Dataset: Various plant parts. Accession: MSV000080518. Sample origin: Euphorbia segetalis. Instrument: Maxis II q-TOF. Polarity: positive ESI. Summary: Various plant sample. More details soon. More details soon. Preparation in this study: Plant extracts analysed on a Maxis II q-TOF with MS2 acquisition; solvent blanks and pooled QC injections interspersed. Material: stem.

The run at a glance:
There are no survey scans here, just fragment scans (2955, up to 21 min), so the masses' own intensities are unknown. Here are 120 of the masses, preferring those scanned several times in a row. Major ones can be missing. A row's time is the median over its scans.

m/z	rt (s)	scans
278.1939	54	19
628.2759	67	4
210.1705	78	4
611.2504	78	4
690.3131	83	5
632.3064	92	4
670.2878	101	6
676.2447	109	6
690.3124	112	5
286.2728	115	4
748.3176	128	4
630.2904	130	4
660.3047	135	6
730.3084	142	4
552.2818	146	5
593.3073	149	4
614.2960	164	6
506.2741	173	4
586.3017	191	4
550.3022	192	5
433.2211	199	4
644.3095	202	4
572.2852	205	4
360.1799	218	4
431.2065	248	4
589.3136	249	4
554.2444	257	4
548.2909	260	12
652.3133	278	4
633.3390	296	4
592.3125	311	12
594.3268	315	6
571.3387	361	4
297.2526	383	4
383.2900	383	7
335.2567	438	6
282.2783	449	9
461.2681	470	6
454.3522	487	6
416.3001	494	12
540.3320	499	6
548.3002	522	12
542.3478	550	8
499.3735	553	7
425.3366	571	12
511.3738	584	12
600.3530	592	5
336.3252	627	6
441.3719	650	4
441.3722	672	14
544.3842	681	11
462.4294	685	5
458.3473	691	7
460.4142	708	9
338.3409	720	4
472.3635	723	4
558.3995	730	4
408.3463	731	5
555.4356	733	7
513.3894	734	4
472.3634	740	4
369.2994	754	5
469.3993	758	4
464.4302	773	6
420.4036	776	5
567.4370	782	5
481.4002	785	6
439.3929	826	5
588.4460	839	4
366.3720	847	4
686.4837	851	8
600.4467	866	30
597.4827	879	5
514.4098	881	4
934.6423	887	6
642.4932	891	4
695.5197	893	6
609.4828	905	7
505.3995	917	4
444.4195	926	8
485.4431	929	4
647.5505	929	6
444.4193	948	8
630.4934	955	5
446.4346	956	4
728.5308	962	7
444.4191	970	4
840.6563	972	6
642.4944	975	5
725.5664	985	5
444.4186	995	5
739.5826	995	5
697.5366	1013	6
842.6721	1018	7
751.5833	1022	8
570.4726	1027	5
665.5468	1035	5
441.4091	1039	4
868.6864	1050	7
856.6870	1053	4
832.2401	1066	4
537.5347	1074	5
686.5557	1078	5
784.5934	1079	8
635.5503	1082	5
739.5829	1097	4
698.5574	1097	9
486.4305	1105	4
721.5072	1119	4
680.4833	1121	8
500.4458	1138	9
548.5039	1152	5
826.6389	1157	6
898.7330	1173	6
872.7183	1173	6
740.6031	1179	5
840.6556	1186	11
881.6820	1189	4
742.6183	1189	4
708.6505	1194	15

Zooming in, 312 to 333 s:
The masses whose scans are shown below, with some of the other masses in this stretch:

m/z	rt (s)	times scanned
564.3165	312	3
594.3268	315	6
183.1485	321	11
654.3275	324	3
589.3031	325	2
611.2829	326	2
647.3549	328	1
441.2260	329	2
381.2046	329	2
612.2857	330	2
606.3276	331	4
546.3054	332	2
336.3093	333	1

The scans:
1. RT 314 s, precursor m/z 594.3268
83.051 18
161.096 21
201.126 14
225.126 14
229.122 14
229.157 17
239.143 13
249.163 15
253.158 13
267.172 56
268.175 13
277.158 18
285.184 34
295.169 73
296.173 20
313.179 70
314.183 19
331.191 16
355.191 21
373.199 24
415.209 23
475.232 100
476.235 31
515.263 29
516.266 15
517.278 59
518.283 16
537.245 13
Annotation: C31H48NO10+; most likely C31H44O10 as [M+NH4]+. No structure assigned. Likely class: Prenol lipids. A better scan would help confirm this.
Fragment ions: 517.278 C29H41O8+ (loss of C2H7NO2); 515.263 C29H39O8+; 475.232 C26H35O8+; 415.209 C24H31O6+; 373.199 C22H29O5+; 355.191 C22H27O4+; 331.191 C20H27O4+; 313.179 C20H25O3+; 295.169 C20H23O2+; 285.184 C19H25O2+; 277.158 C20H21O+; 267.172 C19H23O+; 253.158 C18H21O+; 249.163 C19H21+; 239.143 C17H19O+; 229.157 C16H21O+; 229.122 C15H17O2+; 225.126 C16H17O+; 201.126 C14H17O+; 161.096 C11H13O+

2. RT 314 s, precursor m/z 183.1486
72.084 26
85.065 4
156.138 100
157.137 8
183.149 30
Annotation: C10H19N2O+; most likely C10H18N2O as [M+H]+. No structure assigned.
Fragment ions: 183.149 C10H19N2O+ (precursor); 156.138 C9H18NO+ (loss of HCN); 85.065 C5H9O+ (loss of C5H10N2)
Possible structures (probability): N-(1-cyano-2-methylpropyl)-3-methylbutanamide, CC(C)CC(=O)NC(C#N)C(C)C as [M+H]+ (8%); Valrocemide, CCCC(CCC)C(=O)NCC(N)=O as [M+H-H2O]+ (4%); N-(1-cyano-2-methylpropyl)-2,2-dimethylpropanamide, CC(C)C(C#N)NC(=O)C(C)(C)C as [M+H]+ (4%); not listed (84%)

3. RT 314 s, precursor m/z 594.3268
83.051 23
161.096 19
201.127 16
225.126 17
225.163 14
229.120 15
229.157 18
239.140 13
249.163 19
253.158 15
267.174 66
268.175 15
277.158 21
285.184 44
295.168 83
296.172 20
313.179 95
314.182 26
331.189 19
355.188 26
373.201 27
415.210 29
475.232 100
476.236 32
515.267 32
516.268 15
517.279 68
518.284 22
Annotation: C31H48NO10+; most likely C31H44O10 as [M+NH4]+. No structure assigned. Likely class: Prenol lipids. A better scan would help confirm this.
Fragment ions: 517.279 C29H41O8+ (loss of C2H7NO2); 515.267 C29H39O8+; 475.232 C26H35O8+; 415.210 C24H31O6+; 373.201 C22H29O5+; 355.188 C22H27O4+; 331.189 C20H27O4+; 313.179 C20H25O3+; 295.168 C20H23O2+; 285.184 C19H25O2+; 277.158 C20H21O+; 267.174 C19H23O+; 253.158 C18H21O+; 249.163 C19H21+; 239.140 C17H19O+; 229.157 C16H21O+; 229.120 C15H17O2+; 225.163 C17H21+; 225.126 C16H17O+; 201.127 C14H17O+; 161.096 C11H13O+

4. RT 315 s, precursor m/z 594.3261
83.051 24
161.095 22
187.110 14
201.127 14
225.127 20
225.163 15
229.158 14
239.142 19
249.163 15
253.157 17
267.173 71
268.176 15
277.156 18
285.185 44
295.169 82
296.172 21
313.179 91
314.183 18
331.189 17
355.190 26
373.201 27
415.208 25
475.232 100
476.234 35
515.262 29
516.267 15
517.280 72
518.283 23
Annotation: Tentatively CCC(C)C(=O)OC1C(C)C(=O)C23CC(C)C(OC(C)=O)C2(C=C(C)C(OC(C)=O)C(OC(C)=O)C2C1C2(C)C)O3 or a related isomer (C31H44O10, [M+NH4]+).
Fragment ions: 517.280 C29H41O8+ (loss of C2H7NO2); 515.262 C29H39O8+; 475.232 C26H35O8+; 415.208 C24H31O6+; 373.201 C22H29O5+; 355.190 C22H27O4+; 331.189 C20H27O4+; 313.179 C20H25O3+; 295.169 C20H23O2+; 285.185 C19H25O2+; 277.156 C20H21O+; 267.173 C19H23O+; 253.157 C18H21O+; 249.163 C19H21+; 239.142 C17H19O+; 229.158 C16H21O+; 225.163 C17H21+; 225.127 C16H17O+; 201.127 C14H17O+; 187.110 C13H15O+; 161.095 C11H13O+

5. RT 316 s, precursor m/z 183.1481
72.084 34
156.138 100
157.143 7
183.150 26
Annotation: C10H19N2O+; most likely C10H18N2O as [M+H]+. No structure assigned.
Fragment ions: 183.150 C10H19N2O+ (precursor); 156.138 C9H18NO+ (loss of HCN)
Possible structures (probability): N-(1-cyano-2-methylpropyl)-3-methylbutanamide, CC(C)CC(=O)NC(C#N)C(C)C as [M+H]+ (8%); Valrocemide, CCCC(CCC)C(=O)NCC(N)=O as [M+H-H2O]+ (4%); N-(1-cyano-2-methylpropyl)-2,2-dimethylpropanamide, CC(C)C(C#N)NC(=O)C(C)(C)C as [M+H]+ (4%); not listed (84%)

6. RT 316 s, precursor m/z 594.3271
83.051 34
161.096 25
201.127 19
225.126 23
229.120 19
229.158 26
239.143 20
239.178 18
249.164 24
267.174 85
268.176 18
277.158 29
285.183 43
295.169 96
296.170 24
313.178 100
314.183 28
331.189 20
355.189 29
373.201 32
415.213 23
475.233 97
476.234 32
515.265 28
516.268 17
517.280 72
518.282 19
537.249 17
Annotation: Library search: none. Formula candidates: C31H48NO10+ 0.12.

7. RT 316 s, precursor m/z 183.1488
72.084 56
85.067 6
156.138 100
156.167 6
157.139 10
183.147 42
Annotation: C10H19N2O+; most likely C10H18N2O as [M+H]+. No structure assigned. A better scan would help confirm this.
Fragment ions: 183.147 C10H19N2O+ (precursor); 156.138 C9H18NO+ (loss of HCN)

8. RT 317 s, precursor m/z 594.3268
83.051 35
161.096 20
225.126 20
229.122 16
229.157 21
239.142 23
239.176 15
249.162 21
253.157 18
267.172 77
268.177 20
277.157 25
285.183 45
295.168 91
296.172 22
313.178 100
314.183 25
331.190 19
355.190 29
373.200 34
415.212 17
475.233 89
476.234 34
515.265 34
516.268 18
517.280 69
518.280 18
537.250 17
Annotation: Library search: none. Formula candidates: C31H48NO10+ 0.15.

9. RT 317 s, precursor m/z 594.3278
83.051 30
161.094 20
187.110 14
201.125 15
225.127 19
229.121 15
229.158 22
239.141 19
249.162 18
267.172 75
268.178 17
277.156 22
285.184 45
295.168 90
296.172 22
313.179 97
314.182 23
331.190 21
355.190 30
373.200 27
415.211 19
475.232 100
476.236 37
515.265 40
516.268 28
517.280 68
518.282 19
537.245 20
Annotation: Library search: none. Formula candidates: C31H48NO10+ 0.16. By mass alone: 83.051 C5H7O+.

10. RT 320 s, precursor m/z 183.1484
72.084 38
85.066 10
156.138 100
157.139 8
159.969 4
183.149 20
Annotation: C10H19N2O+; most likely C10H18N2O as [M+H]+. No structure assigned.
Fragment ions: 183.149 C10H19N2O+ (precursor); 156.138 C9H18NO+ (loss of HCN); 85.066 C5H9O+ (loss of C5H10N2)
Possible structures (probability): N-(1-cyano-2-methylpropyl)-3-methylbutanamide, CC(C)CC(=O)NC(C#N)C(C)C as [M+H]+ (8%); Valrocemide, CCCC(CCC)C(=O)NCC(N)=O as [M+H-H2O]+ (4%); N-(1-cyano-2-methylpropyl)-2,2-dimethylpropanamide, CC(C)C(C#N)NC(=O)C(C)(C)C as [M+H]+ (4%); not listed (84%)

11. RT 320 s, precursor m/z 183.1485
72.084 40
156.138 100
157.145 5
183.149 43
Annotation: C10H19N2O+; most likely C10H18N2O as [M+H]+. No structure assigned.
Fragment ions: 183.149 C10H19N2O+ (precursor); 156.138 C9H18NO+ (loss of HCN)
Possible structures (probability): N-(1-cyano-2-methylpropyl)-3-methylbutanamide, CC(C)CC(=O)NC(C#N)C(C)C as [M+H]+ (8%); Valrocemide, CCCC(CCC)C(=O)NCC(N)=O as [M+H-H2O]+ (4%); N-(1-cyano-2-methylpropyl)-2,2-dimethylpropanamide, CC(C)C(C#N)NC(=O)C(C)(C)C as [M+H]+ (4%); not listed (84%)

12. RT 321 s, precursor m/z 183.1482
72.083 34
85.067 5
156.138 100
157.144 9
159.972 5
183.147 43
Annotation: C10H19N2O+; most likely C10H18N2O as [M+H]+. No structure assigned. A better scan would help confirm this.
Fragment ions: 183.147 C10H19N2O+ (precursor); 156.138 C9H18NO+ (loss of HCN)
Possible structures (probability): N-(1-cyano-2-methylpropyl)-3-methylbutanamide, CC(C)CC(=O)NC(C#N)C(C)C as [M+H]+ (7%); Valrocemide, CCCC(CCC)C(=O)NCC(N)=O as [M+H-H2O]+ (4%); N-(1-cyano-2-methylpropyl)-2,2-dimethylpropanamide, CC(C)C(C#N)NC(=O)C(C)(C)C as [M+H]+ (3%); not listed (86%)

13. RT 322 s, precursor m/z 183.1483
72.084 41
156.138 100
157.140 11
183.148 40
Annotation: C10H19N2O+; most likely C10H18N2O as [M+H]+. No structure assigned. A better scan would help confirm this.
Fragment ions: 183.148 C10H19N2O+ (precursor); 156.138 C9H18NO+ (loss of HCN)
Possible structures (probability): N-(1-cyano-2-methylpropyl)-3-methylbutanamide, CC(C)CC(=O)NC(C#N)C(C)C as [M+H]+ (7%); Valrocemide, CCCC(CCC)C(=O)NCC(N)=O as [M+H-H2O]+ (4%); N-(1-cyano-2-methylpropyl)-2,2-dimethylpropanamide, CC(C)C(C#N)NC(=O)C(C)(C)C as [M+H]+ (3%); not listed (86%)

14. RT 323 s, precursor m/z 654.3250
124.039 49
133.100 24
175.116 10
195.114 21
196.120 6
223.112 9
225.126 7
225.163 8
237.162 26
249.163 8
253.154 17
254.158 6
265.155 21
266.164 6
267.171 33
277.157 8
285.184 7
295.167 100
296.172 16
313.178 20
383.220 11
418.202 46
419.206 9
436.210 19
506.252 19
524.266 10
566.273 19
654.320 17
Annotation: C36H48NO10+; most likely C36H47NO10 as [M+H]+. No structure assigned.
Fragment ions: 654.320 C36H48NO10+ (precursor); 566.273 C32H40NO8+ (loss of C4H8O2); 524.266 C30H38NO7+; 506.252 C30H36NO6+; 436.210 C26H30NO5+; 383.220 C24H31O4+; 313.178 C20H25O3+; 295.167 C20H23O2+; 285.184 C19H25O2+; 277.157 C20H21O+; 267.171 C19H23O+; 265.155 C19H21O+; 249.163 C19H21+; 237.162 C18H21+; 225.163 C17H21+; 225.126 C16H17O+; 223.112 C16H15O+; 133.100 C10H13+; 124.039 C6H6NO2+

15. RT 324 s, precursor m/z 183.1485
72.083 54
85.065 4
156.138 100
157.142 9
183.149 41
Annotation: C10H19N2O+; most likely C10H18N2O as [M+H]+. No structure assigned.
Fragment ions: 183.149 C10H19N2O+ (precursor); 156.138 C9H18NO+ (loss of HCN); 85.065 C5H9O+ (loss of C5H10N2)
Possible structures (probability): N-(1-cyano-2-methylpropyl)-3-methylbutanamide, CC(C)CC(=O)NC(C#N)C(C)C as [M+H]+ (8%); Valrocemide, CCCC(CCC)C(=O)NCC(N)=O as [M+H-H2O]+ (4%); N-(1-cyano-2-methylpropyl)-2,2-dimethylpropanamide, CC(C)C(C#N)NC(=O)C(C)(C)C as [M+H]+ (4%); not listed (84%)

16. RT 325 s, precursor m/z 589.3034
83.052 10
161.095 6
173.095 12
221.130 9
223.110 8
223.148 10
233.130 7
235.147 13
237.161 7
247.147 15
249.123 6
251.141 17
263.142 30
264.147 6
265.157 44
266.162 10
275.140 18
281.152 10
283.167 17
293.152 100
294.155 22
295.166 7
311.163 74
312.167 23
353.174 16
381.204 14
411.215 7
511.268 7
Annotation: The ion is C32H45O10+. Another ion of the same compound would help confirm this.
Fragment ions: 511.268 C30H39O7+ (loss of C2H6O3); 411.215 C25H31O5+; 381.204 C24H29O4+; 353.174 C22H25O4+; 311.163 C20H23O3+; 295.166 C20H23O2+; 293.152 C20H21O2+; 283.167 C19H23O2+; 281.152 C19H21O2+; 275.140 C20H19O+; 265.157 C19H21O+; 263.142 C19H19O+; 251.141 C18H19O+; 247.147 C19H19+; 237.161 C18H21+; 235.147 C18H19+; 233.130 C18H17+; 223.148 C17H19+; 223.110 C16H15O+; 221.130 C17H17+; 173.095 C12H13O+; 161.095 C11H13O+

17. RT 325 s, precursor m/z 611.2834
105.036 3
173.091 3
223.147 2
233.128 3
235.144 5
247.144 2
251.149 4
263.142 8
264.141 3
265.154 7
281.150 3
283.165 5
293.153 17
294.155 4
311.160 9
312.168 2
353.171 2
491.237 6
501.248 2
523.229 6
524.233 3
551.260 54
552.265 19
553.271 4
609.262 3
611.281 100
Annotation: C32H44NaO10+; most likely C32H44O10 as [M+Na]+. No structure assigned.
Fragment ions: 611.281 C32H44NaO10+ (precursor); 551.260 C30H40NaO8+ (loss of C2H4O2); 311.160 C18H24NaO3+; 265.154 C17H22NaO+; 251.149 C11H23O6+

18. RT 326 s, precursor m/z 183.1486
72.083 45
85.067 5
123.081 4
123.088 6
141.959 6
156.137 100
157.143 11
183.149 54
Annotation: C10H19N2O+; most likely C10H18N2O as [M+H]+. No structure assigned. A better scan would help confirm this.
Fragment ions: 183.149 C10H19N2O+ (precursor); 156.137 C9H18NO+ (loss of HCN); 123.081 C8H11O+ (loss of C2H8N2); 85.067 C5H9O+ (loss of C5H10N2)
Possible structures (probability): N-(1-cyano-2-methylpropyl)-3-methylbutanamide, CC(C)CC(=O)NC(C#N)C(C)C as [M+H]+ (7%); Valrocemide, CCCC(CCC)C(=O)NCC(N)=O as [M+H-H2O]+ (4%); N-(1-cyano-2-methylpropyl)-2,2-dimethylpropanamide, CC(C)C(C#N)NC(=O)C(C)(C)C as [M+H]+ (3%); not listed (86%)

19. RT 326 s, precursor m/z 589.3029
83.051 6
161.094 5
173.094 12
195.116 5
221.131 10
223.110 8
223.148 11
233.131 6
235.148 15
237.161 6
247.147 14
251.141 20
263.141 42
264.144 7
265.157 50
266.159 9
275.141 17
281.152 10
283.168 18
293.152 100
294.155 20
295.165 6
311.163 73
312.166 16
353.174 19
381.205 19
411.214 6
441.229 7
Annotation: Appears at about the same time as scan 17, and together they fit one molecule, C32H44O10, as [M+Na]+ there and [M+H]+ here. That would make the ion C32H45O10+.
Fragment ions: 441.229 C26H33O6+; 411.214 C25H31O5+; 381.205 C24H29O4+; 353.174 C22H25O4+; 311.163 C20H23O3+; 293.152 C20H21O2+; 283.168 C19H23O2+; 281.152 C19H21O2+; 275.141 C20H19O+; 265.157 C19H21O+; 263.141 C19H19O+; 251.141 C18H19O+; 247.147 C19H19+; 237.161 C18H21+; 235.148 C18H19+; 233.131 C18H17+; 223.148 C17H19+; 223.110 C16H15O+; 221.131 C17H17+; 195.116 C15H15+; 173.094 C12H13O+; 161.094 C11H13O+

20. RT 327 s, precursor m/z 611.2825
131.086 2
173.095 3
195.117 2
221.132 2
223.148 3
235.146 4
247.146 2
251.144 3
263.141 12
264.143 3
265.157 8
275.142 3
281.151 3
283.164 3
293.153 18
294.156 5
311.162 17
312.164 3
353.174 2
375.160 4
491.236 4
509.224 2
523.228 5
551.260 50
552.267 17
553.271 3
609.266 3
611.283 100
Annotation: C32H44NaO10+; most likely C32H44O10 as [M+Na]+. No structure assigned.
Fragment ions: 611.283 C32H44NaO10+ (precursor); 551.260 C30H40NaO8+ (loss of C2H4O2); 283.164 C17H24NaO2+; 251.144 C18H19O+; 223.148 C17H19+; 195.117 C15H15+; 131.086 C10H11+

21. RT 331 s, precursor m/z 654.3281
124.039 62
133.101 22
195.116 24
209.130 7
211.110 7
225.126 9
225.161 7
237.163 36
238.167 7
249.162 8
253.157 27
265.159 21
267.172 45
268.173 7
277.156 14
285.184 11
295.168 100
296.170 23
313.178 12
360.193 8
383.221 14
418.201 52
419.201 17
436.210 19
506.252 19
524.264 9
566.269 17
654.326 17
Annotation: C36H48NO10+; most likely C36H47NO10 as [M+H]+. No structure assigned.
Fragment ions: 654.326 C36H48NO10+ (precursor); 566.269 C32H40NO8+ (loss of C4H8O2); 524.264 C30H38NO7+; 506.252 C30H36NO6+; 436.210 C26H30NO5+; 383.221 C24H31O4+; 360.193 C24H26NO2+; 313.178 C20H25O3+; 295.168 C20H23O2+; 285.184 C19H25O2+; 277.156 C20H21O+; 267.172 C19H23O+; 265.159 C19H21O+; 253.157 C18H21O+; 249.162 C19H21+; 237.163 C18H21+; 225.126 C16H17O+; 211.110 C15H15O+; 209.130 C16H17+; 195.116 C15H15+; 133.101 C10H13+; 124.039 C6H6NO2+

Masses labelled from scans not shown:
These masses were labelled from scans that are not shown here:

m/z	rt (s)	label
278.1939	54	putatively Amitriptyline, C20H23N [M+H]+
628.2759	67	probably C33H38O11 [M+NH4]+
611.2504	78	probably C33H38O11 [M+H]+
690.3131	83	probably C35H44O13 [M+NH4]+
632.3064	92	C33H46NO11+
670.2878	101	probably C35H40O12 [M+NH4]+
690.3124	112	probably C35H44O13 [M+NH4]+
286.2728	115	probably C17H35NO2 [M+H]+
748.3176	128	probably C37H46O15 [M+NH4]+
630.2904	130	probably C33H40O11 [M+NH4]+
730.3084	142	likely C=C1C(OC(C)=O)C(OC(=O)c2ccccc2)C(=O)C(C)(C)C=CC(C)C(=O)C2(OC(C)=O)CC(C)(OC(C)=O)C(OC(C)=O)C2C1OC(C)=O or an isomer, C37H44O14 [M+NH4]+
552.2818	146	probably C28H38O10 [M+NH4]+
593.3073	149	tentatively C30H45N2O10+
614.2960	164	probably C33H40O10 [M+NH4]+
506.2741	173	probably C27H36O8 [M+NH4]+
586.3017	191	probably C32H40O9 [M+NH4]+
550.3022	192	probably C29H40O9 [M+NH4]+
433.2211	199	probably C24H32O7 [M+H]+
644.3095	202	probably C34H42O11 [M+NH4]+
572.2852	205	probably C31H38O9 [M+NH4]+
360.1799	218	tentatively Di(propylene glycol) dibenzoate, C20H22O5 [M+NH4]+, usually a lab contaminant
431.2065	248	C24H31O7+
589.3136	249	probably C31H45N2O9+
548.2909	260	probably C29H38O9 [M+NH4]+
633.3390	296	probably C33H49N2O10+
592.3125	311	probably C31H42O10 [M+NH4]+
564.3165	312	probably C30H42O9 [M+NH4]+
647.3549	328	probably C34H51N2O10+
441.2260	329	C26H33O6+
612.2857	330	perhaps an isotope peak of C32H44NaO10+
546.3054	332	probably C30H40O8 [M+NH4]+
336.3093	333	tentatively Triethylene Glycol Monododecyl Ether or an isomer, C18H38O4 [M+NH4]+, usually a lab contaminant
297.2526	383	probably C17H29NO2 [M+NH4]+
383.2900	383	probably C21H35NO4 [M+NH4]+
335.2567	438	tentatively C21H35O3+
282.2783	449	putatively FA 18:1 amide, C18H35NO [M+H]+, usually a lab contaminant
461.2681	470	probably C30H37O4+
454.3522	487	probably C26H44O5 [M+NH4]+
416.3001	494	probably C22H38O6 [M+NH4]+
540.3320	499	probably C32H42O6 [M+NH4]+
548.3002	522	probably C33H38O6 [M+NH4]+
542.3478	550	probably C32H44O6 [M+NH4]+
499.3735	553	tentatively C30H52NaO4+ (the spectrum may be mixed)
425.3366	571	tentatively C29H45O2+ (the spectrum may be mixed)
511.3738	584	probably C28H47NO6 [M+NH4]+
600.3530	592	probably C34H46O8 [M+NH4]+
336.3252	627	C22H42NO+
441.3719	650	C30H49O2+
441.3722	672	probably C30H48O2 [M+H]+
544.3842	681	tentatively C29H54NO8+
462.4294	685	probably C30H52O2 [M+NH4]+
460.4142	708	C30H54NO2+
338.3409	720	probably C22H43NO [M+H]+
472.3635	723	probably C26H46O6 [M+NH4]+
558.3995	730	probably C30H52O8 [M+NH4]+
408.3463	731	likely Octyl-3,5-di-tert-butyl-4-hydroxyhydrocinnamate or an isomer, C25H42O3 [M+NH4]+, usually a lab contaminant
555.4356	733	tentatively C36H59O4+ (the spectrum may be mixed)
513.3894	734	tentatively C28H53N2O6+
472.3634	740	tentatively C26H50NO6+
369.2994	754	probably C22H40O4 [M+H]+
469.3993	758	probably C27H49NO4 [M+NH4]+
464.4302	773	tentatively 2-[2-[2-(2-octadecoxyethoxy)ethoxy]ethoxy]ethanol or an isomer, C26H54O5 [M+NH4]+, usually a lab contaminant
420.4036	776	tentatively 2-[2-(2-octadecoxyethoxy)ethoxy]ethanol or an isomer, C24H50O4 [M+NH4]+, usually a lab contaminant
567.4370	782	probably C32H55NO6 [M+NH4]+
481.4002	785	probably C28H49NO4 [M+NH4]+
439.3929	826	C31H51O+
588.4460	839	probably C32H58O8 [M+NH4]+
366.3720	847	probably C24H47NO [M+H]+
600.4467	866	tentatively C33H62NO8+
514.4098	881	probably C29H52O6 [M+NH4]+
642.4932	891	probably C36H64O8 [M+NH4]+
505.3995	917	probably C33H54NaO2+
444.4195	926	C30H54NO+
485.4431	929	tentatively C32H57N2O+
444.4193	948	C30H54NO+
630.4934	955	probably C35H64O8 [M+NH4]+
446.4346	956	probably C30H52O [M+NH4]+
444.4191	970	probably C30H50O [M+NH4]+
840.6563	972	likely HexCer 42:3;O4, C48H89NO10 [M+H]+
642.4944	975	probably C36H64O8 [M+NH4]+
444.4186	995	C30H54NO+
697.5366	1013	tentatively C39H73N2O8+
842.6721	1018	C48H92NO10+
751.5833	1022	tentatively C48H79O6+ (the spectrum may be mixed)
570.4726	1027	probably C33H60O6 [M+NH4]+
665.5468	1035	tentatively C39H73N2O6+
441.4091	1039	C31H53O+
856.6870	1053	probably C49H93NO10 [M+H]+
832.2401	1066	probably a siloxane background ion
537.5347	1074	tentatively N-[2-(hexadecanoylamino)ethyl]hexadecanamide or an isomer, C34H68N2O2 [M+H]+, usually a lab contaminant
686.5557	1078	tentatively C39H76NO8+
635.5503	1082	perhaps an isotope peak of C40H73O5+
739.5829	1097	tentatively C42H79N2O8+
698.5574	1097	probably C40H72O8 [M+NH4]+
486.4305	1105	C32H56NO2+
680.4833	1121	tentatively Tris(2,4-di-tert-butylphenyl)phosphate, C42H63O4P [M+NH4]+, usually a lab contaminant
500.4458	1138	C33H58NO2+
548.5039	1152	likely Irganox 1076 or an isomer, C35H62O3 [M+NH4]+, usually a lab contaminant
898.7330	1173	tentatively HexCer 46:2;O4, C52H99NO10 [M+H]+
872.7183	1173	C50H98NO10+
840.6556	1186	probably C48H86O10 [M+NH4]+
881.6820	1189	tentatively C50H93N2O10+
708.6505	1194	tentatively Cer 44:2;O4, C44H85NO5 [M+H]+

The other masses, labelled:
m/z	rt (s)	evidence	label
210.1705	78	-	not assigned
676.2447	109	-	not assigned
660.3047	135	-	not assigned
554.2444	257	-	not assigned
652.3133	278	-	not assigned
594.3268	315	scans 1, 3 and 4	tentatively CCC(C)C(=O)OC1C(C)C(=O)C23CC(C)C(OC(C)=O)C2(C=C(C)C(OC(C)=O)C(OC(C)=O)C2C1C2(C)C)O3 or an isomer, C31H44O10 [M+NH4]+
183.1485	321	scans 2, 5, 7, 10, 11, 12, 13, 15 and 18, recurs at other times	probably C10H18N2O [M+H]+ (perhaps background, or a peak's tail)
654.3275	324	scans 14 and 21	probably C36H47NO10 [M+H]+
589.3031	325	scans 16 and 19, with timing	probably [M+H]+ of the molecule that gives 611.2829 (C32H44O10)
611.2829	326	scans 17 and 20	probably C32H44O10 [M+Na]+
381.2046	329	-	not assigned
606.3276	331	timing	probably [M+NH4]+ of the molecule that gives 611.2829 (C32H44O10)
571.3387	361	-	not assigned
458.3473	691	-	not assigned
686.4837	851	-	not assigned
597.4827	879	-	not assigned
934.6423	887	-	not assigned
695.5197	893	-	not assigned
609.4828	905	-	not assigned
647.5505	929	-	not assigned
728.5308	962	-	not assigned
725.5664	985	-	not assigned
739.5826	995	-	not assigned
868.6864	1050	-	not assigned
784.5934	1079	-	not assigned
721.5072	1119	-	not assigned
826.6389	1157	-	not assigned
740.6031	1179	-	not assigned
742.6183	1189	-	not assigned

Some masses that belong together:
- At 326 s, 3 masses probably come from one molecule, C32H44O10: 611.2829 [M+Na]+, 589.3031 [M+H]+ and 606.3276 [M+NH4]+.